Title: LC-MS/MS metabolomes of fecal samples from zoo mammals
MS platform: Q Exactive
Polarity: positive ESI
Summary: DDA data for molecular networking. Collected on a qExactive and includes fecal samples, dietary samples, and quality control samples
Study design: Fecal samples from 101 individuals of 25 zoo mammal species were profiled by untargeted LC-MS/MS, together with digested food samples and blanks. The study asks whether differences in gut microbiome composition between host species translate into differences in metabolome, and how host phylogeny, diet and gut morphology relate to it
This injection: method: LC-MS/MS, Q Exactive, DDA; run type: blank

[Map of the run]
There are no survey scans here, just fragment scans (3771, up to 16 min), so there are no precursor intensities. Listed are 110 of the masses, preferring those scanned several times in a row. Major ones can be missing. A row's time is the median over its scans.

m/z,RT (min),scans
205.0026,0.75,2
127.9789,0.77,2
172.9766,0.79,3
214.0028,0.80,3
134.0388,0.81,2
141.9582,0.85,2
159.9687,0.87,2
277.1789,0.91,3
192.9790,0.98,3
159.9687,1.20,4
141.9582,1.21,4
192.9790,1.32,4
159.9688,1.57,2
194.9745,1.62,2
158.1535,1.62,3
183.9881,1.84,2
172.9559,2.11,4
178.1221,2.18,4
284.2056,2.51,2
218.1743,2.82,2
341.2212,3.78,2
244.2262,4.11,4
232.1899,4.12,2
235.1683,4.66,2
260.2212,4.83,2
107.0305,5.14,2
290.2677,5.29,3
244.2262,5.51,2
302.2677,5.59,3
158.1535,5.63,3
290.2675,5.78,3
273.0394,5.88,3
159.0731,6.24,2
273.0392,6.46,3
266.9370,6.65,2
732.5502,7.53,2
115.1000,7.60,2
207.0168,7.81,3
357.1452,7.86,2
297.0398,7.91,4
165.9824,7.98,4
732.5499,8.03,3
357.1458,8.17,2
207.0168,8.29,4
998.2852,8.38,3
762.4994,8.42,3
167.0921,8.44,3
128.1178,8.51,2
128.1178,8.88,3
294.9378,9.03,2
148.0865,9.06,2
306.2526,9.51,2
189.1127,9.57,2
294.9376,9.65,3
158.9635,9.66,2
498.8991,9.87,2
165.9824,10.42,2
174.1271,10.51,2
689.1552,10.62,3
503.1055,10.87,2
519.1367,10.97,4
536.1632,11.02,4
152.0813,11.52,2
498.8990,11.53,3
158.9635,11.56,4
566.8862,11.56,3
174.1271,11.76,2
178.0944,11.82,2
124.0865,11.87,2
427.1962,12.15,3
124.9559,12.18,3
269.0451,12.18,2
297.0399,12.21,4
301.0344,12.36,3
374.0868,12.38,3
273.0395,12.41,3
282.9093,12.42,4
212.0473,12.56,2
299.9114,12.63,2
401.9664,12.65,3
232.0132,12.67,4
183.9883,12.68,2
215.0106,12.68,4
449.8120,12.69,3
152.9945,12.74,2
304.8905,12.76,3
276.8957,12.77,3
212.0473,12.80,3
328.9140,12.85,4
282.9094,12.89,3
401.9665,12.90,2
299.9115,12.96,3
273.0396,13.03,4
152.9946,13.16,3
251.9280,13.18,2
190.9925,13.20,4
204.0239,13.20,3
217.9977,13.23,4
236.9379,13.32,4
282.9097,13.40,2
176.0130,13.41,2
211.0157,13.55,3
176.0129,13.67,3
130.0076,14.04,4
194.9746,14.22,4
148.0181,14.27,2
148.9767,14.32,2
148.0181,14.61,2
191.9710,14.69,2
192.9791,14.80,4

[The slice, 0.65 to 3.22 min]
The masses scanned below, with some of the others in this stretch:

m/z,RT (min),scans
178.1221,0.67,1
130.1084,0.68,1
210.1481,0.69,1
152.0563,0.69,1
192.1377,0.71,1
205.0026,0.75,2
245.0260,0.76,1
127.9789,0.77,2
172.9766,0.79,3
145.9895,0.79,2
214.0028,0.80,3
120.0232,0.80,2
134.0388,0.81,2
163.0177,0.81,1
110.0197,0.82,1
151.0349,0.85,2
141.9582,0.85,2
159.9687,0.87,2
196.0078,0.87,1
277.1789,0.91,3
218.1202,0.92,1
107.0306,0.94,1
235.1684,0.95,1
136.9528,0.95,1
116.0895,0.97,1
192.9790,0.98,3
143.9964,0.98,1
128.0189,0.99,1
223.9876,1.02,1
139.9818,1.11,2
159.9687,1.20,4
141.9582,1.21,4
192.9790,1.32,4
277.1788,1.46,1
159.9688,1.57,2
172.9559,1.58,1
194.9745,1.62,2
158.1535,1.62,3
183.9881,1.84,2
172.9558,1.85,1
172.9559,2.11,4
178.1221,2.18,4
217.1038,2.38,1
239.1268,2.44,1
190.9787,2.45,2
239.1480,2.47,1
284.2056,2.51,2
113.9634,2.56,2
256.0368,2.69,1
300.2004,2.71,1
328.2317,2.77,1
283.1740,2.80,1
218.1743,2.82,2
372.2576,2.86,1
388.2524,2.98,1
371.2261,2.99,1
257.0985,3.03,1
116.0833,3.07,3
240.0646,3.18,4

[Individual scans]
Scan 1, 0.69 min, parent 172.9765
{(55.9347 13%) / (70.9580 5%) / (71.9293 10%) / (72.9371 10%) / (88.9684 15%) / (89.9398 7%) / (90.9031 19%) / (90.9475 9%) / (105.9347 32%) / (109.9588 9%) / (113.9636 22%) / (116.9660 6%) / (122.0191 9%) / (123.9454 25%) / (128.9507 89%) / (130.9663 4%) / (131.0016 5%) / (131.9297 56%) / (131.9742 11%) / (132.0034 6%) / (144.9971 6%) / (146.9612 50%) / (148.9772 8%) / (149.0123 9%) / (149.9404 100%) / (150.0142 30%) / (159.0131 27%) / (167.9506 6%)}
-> Reads as inorganic or metal-containing ion. Confidence 0.80.

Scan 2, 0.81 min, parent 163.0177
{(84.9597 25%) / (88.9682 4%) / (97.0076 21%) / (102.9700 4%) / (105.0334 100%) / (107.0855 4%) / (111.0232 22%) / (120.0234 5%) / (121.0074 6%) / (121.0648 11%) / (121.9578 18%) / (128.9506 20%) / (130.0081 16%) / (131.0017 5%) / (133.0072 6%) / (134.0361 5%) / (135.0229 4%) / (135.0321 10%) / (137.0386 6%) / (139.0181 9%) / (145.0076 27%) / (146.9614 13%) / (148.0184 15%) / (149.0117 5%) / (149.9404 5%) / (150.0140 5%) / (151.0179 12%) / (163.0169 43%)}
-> Losses from the precursor: H2O to 145.0076.

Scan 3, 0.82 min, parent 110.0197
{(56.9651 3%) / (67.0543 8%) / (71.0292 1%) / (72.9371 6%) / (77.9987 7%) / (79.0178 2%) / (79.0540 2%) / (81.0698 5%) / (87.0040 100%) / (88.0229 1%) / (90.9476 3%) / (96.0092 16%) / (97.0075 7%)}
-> Unknown.

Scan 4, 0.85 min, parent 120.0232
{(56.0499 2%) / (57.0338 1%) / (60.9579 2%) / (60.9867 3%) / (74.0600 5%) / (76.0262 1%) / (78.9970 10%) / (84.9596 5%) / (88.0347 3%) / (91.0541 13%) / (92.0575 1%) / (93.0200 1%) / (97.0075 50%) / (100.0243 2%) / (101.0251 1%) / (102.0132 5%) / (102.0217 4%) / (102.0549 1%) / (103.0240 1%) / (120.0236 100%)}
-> Unassigned.

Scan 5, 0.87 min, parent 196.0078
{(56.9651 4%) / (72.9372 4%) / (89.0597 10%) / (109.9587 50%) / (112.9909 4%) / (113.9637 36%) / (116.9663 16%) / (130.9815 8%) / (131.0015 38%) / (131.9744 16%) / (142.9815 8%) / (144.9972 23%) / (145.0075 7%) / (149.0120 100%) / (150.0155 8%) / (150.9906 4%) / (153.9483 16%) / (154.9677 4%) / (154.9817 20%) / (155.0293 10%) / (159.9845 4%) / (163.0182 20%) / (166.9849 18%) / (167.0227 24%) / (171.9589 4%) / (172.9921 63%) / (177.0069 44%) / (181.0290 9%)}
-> Probably not a sample metabolite as such: chromium adduct ion, CrC9H8N2+. Confidence 0.59.

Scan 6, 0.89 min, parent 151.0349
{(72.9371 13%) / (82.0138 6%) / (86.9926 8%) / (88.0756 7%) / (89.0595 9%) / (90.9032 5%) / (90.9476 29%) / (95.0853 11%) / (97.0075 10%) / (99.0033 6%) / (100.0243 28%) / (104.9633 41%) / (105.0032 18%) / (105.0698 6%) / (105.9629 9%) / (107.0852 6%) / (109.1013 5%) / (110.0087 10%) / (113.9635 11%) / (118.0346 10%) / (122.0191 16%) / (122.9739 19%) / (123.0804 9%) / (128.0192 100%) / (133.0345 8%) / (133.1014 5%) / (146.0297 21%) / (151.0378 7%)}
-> Unknown.

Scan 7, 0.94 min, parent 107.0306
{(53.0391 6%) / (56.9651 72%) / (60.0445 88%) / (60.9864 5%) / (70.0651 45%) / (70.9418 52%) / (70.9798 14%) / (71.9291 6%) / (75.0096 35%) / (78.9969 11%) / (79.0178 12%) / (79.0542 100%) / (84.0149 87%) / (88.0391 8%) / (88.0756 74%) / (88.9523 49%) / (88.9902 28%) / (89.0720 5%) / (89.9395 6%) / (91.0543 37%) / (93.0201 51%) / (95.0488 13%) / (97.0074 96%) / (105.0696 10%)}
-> No annotation.

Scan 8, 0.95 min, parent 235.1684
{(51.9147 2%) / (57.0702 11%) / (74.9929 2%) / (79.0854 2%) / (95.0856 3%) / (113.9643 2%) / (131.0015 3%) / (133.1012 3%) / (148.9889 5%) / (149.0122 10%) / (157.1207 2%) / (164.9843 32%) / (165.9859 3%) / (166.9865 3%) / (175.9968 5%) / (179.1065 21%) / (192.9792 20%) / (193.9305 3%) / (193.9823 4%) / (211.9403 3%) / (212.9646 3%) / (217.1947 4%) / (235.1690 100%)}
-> Likely formula C15H22O2 ([M+H]+, ion C15H23O2+).

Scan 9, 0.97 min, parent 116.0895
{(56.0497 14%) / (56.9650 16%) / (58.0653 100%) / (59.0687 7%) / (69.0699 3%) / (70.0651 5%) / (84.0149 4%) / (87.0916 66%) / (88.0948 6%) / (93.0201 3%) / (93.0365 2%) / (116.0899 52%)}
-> [M+H]+ of C5H10N2O; best candidate, uncertain: 1,3-Dimethyl-2-imidazolidinone, CN1CCN(C)C1=O. What was isolated is the M+1 isotope of that ion. Confidence 0.63.

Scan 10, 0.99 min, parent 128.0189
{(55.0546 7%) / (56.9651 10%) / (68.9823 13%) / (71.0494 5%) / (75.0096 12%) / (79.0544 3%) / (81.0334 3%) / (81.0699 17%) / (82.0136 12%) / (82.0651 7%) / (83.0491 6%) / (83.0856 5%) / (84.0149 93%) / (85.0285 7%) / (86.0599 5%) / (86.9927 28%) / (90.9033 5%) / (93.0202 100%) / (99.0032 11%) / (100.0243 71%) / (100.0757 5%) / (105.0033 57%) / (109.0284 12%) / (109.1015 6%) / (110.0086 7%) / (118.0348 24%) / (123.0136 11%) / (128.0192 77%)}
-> Losses from the precursor: CO to 100.0243, CH2O2 to 82.0136.

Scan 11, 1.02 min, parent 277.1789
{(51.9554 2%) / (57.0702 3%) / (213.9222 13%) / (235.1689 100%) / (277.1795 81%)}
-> Ion formula C17H25O3+; adduct and structure open. Confidence 0.98.
Assigned peaks:
  235.1689 C15H23O2+
  277.1795 precursor
Candidates for C17H24O3 [M+H]+, with the chance of each:
  (2,6-ditert-butyl-4-formylphenyl) acetate, CC(=O)Oc1c(C(C)(C)C)cc(C=O)cc1C(C)(C)C (0.14)
  not listed (0.86)

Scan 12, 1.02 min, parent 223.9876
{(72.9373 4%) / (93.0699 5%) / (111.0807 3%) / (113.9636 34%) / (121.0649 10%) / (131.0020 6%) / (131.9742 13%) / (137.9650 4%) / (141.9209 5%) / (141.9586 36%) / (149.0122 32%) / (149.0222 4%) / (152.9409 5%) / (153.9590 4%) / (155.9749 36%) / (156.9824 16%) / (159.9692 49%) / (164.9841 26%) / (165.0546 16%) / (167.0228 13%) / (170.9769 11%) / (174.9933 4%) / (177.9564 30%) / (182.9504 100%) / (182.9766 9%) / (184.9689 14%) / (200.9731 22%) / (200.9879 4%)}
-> Reads as inorganic or metal-containing ion. Confidence 0.80.

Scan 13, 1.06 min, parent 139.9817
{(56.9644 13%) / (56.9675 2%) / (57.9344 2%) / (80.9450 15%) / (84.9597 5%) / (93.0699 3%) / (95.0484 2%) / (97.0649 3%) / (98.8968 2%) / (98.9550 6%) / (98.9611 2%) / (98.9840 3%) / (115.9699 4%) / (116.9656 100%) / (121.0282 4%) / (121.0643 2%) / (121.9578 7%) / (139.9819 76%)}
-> Reads as inorganic or metal-containing ion. Confidence 0.80.

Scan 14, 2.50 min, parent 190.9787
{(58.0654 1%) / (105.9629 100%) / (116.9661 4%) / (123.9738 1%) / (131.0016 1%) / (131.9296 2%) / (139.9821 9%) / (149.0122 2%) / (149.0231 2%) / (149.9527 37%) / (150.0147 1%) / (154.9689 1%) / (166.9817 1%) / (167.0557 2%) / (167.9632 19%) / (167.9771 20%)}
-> Reads as inorganic or metal-containing ion. Confidence 0.80.

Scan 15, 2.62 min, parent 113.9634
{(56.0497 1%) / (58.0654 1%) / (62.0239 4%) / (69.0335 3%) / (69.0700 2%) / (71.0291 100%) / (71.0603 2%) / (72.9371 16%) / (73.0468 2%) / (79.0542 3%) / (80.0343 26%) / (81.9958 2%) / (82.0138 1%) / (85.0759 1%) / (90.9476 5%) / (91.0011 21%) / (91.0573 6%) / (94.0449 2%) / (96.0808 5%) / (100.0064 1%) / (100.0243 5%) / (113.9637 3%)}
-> Probably not a sample metabolite as such: iron adduct ion, FeC2H4NO+. This scan alone may not settle the call. Confidence 0.95.

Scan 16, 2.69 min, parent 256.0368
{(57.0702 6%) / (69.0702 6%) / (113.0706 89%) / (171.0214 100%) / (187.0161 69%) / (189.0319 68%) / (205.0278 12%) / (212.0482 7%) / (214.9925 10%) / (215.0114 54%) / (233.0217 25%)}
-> Small ions: 113.0706 C5H9N2O+, 69.0702 C5H9+.

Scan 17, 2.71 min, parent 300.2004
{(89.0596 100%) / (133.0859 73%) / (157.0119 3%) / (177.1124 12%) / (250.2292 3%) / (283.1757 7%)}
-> Likely Hexaethylene glycol, OCCOCCOCCOCCOCCOCCO (C12H26O7, [M+NH4]+). Confidence 0.88. Class: Organooxygen compounds.
Assigned peaks:
  89.0596 C4H9O2+ (piece *CCOCCO)
  133.0859 C6H13O3+ (piece *CCOCCOCCO)
  283.1757 C12H27O7+
Candidates for C12H26O7 [M+NH4]+, with the chance of each:
  Hexaethylene glycol, OCCOCCOCCOCCOCCOCCO (0.88)
  not listed (0.12)

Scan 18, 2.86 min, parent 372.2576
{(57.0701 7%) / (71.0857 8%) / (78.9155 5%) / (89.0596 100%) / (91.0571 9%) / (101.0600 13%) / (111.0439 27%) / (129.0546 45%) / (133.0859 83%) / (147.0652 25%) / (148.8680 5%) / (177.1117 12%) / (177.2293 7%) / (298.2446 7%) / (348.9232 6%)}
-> [M+NH4]+ of C16H34O8; best candidate, uncertain: CCOCCOCCOCCOCCOCCOCCOCCO. Confidence 0.51. Class: Organooxygen compounds. This scan alone may not settle the call.
Assigned peaks:
  57.0701 C4H9+
  71.0857 C5H11+
  89.0596 C4H9O2+
  101.0600 C5H9O2+
  111.0439 C6H7O2+
  129.0546 C6H9O3+
  133.0859 C6H13O3+
  147.0652 C6H11O4+
  177.1117 C8H17O4+
Candidates for C16H34O8 [M+NH4]+, with the chance of each:
  CCOCCOCCOCCOCCOCCOCCOCCO (0.51)
  not listed (0.49)

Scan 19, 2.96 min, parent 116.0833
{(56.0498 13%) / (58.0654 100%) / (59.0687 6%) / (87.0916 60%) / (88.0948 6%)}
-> Small ions: 58.0654 C3H8N+, 56.0498 C3H6N+.

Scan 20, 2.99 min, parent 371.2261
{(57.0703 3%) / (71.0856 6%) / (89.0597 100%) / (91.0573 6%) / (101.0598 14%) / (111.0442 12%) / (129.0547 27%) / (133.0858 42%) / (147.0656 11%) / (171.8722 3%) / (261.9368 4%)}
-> Likely Octaethylene glycol, OCCOCCOCCOCCOCCOCCOCCOCCO (C16H34O9, [M+H]+). Confidence 0.85.
Assigned peaks:
  71.0856 C5H11+
  89.0597 C4H9O2+ (piece *CCOCCO)
  101.0598 C5H9O2+
  111.0442 C6H7O2+
  129.0547 C6H9O3+
  133.0858 C6H13O3+ (piece *CCOCCOCCO)
  147.0656 C6H11O4+
Candidates for C16H34O9 [M+H]+, with the chance of each:
  Octaethylene glycol, OCCOCCOCCOCCOCCOCCOCCOCCO (0.85)
  not listed (0.15)

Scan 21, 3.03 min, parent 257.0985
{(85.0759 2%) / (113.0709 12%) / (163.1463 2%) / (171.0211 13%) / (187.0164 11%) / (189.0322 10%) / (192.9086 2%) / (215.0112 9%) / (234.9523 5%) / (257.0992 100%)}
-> No annotation.

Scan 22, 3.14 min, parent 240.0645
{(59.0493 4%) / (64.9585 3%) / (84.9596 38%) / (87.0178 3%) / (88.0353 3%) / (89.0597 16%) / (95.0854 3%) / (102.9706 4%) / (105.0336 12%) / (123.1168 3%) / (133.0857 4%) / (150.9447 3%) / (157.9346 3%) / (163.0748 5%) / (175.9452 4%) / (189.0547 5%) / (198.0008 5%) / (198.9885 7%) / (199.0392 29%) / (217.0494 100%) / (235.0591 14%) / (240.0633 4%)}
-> Probably not a sample metabolite as such: calcium adduct ion, CaC8H14N3O3+. Confidence 0.84.

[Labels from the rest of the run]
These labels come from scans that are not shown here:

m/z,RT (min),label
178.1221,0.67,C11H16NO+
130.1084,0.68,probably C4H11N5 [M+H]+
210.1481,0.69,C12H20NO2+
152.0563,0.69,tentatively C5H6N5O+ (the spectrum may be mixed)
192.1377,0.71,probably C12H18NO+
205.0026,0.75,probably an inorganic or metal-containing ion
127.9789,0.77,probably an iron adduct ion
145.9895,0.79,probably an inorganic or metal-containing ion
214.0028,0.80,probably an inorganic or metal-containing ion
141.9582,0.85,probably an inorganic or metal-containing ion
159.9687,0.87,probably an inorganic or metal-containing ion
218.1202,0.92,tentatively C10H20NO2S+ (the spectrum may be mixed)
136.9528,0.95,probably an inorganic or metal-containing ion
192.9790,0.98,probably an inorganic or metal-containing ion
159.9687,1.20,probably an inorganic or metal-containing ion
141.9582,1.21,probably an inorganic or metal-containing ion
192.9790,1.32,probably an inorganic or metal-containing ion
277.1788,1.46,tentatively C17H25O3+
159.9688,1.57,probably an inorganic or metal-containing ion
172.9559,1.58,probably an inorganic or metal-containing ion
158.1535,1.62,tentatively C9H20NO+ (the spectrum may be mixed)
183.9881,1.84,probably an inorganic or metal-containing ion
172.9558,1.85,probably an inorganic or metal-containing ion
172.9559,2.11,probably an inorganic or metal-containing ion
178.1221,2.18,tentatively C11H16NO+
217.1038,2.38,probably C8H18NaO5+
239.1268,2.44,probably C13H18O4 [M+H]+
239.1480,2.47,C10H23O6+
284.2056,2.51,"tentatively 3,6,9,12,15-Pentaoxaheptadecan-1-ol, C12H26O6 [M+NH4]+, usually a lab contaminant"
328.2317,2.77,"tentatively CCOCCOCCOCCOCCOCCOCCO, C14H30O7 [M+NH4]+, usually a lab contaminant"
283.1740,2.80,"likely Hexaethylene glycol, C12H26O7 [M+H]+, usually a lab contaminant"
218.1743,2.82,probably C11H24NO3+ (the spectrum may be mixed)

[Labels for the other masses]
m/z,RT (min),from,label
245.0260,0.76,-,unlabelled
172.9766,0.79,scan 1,probably an inorganic or metal-containing ion
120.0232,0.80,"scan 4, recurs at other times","unlabelled (perhaps background, or a peak's tail)"
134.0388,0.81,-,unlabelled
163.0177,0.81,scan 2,unlabelled
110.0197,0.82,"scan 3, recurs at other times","unlabelled (perhaps background, or a peak's tail)"
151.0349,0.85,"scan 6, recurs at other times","unlabelled (perhaps background, or a peak's tail)"
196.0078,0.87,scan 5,probably a chromium adduct ion
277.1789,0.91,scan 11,C17H25O3+
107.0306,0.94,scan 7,unlabelled
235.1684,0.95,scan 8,probably C15H22O2 [M+H]+
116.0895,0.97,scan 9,perhaps an isotope peak of C5H11N2O+
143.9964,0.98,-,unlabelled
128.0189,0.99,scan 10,unlabelled
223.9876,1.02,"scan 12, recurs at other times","probably an inorganic or metal-containing ion (perhaps background, or a peak's tail)"
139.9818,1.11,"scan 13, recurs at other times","probably an inorganic or metal-containing ion (perhaps background, or a peak's tail)"
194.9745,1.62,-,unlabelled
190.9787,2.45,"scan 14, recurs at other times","probably an inorganic or metal-containing ion (perhaps background, or a peak's tail)"
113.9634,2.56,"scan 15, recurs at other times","probably an iron adduct ion (perhaps background, or a peak's tail)"
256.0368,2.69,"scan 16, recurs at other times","unlabelled (perhaps background, or a peak's tail)"
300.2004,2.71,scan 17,"likely Hexaethylene glycol, C12H26O7 [M+NH4]+, usually a lab contaminant"
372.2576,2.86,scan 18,"tentatively CCOCCOCCOCCOCCOCCOCCOCCO, C16H34O8 [M+NH4]+, usually a lab contaminant"
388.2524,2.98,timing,"probably [M+NH4]+ of the molecule that gives 371.2261 (likely Octaethylene glycol), usually a lab contaminant"
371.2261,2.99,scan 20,"likely Octaethylene glycol, C16H34O9 [M+H]+, usually a lab contaminant"
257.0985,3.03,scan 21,unlabelled
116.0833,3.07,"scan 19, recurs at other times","unlabelled (perhaps background, or a peak's tail)"
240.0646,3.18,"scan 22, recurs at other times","probably a calcium adduct ion (perhaps background, or a peak's tail)"

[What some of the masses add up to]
- At 2.99 min, 2 masses probably come from one molecule, likely Octaethylene glycol (C16H34O9), usually a lab contaminant: 371.2261 [M+H]+ and 388.2524 [M+NH4]+.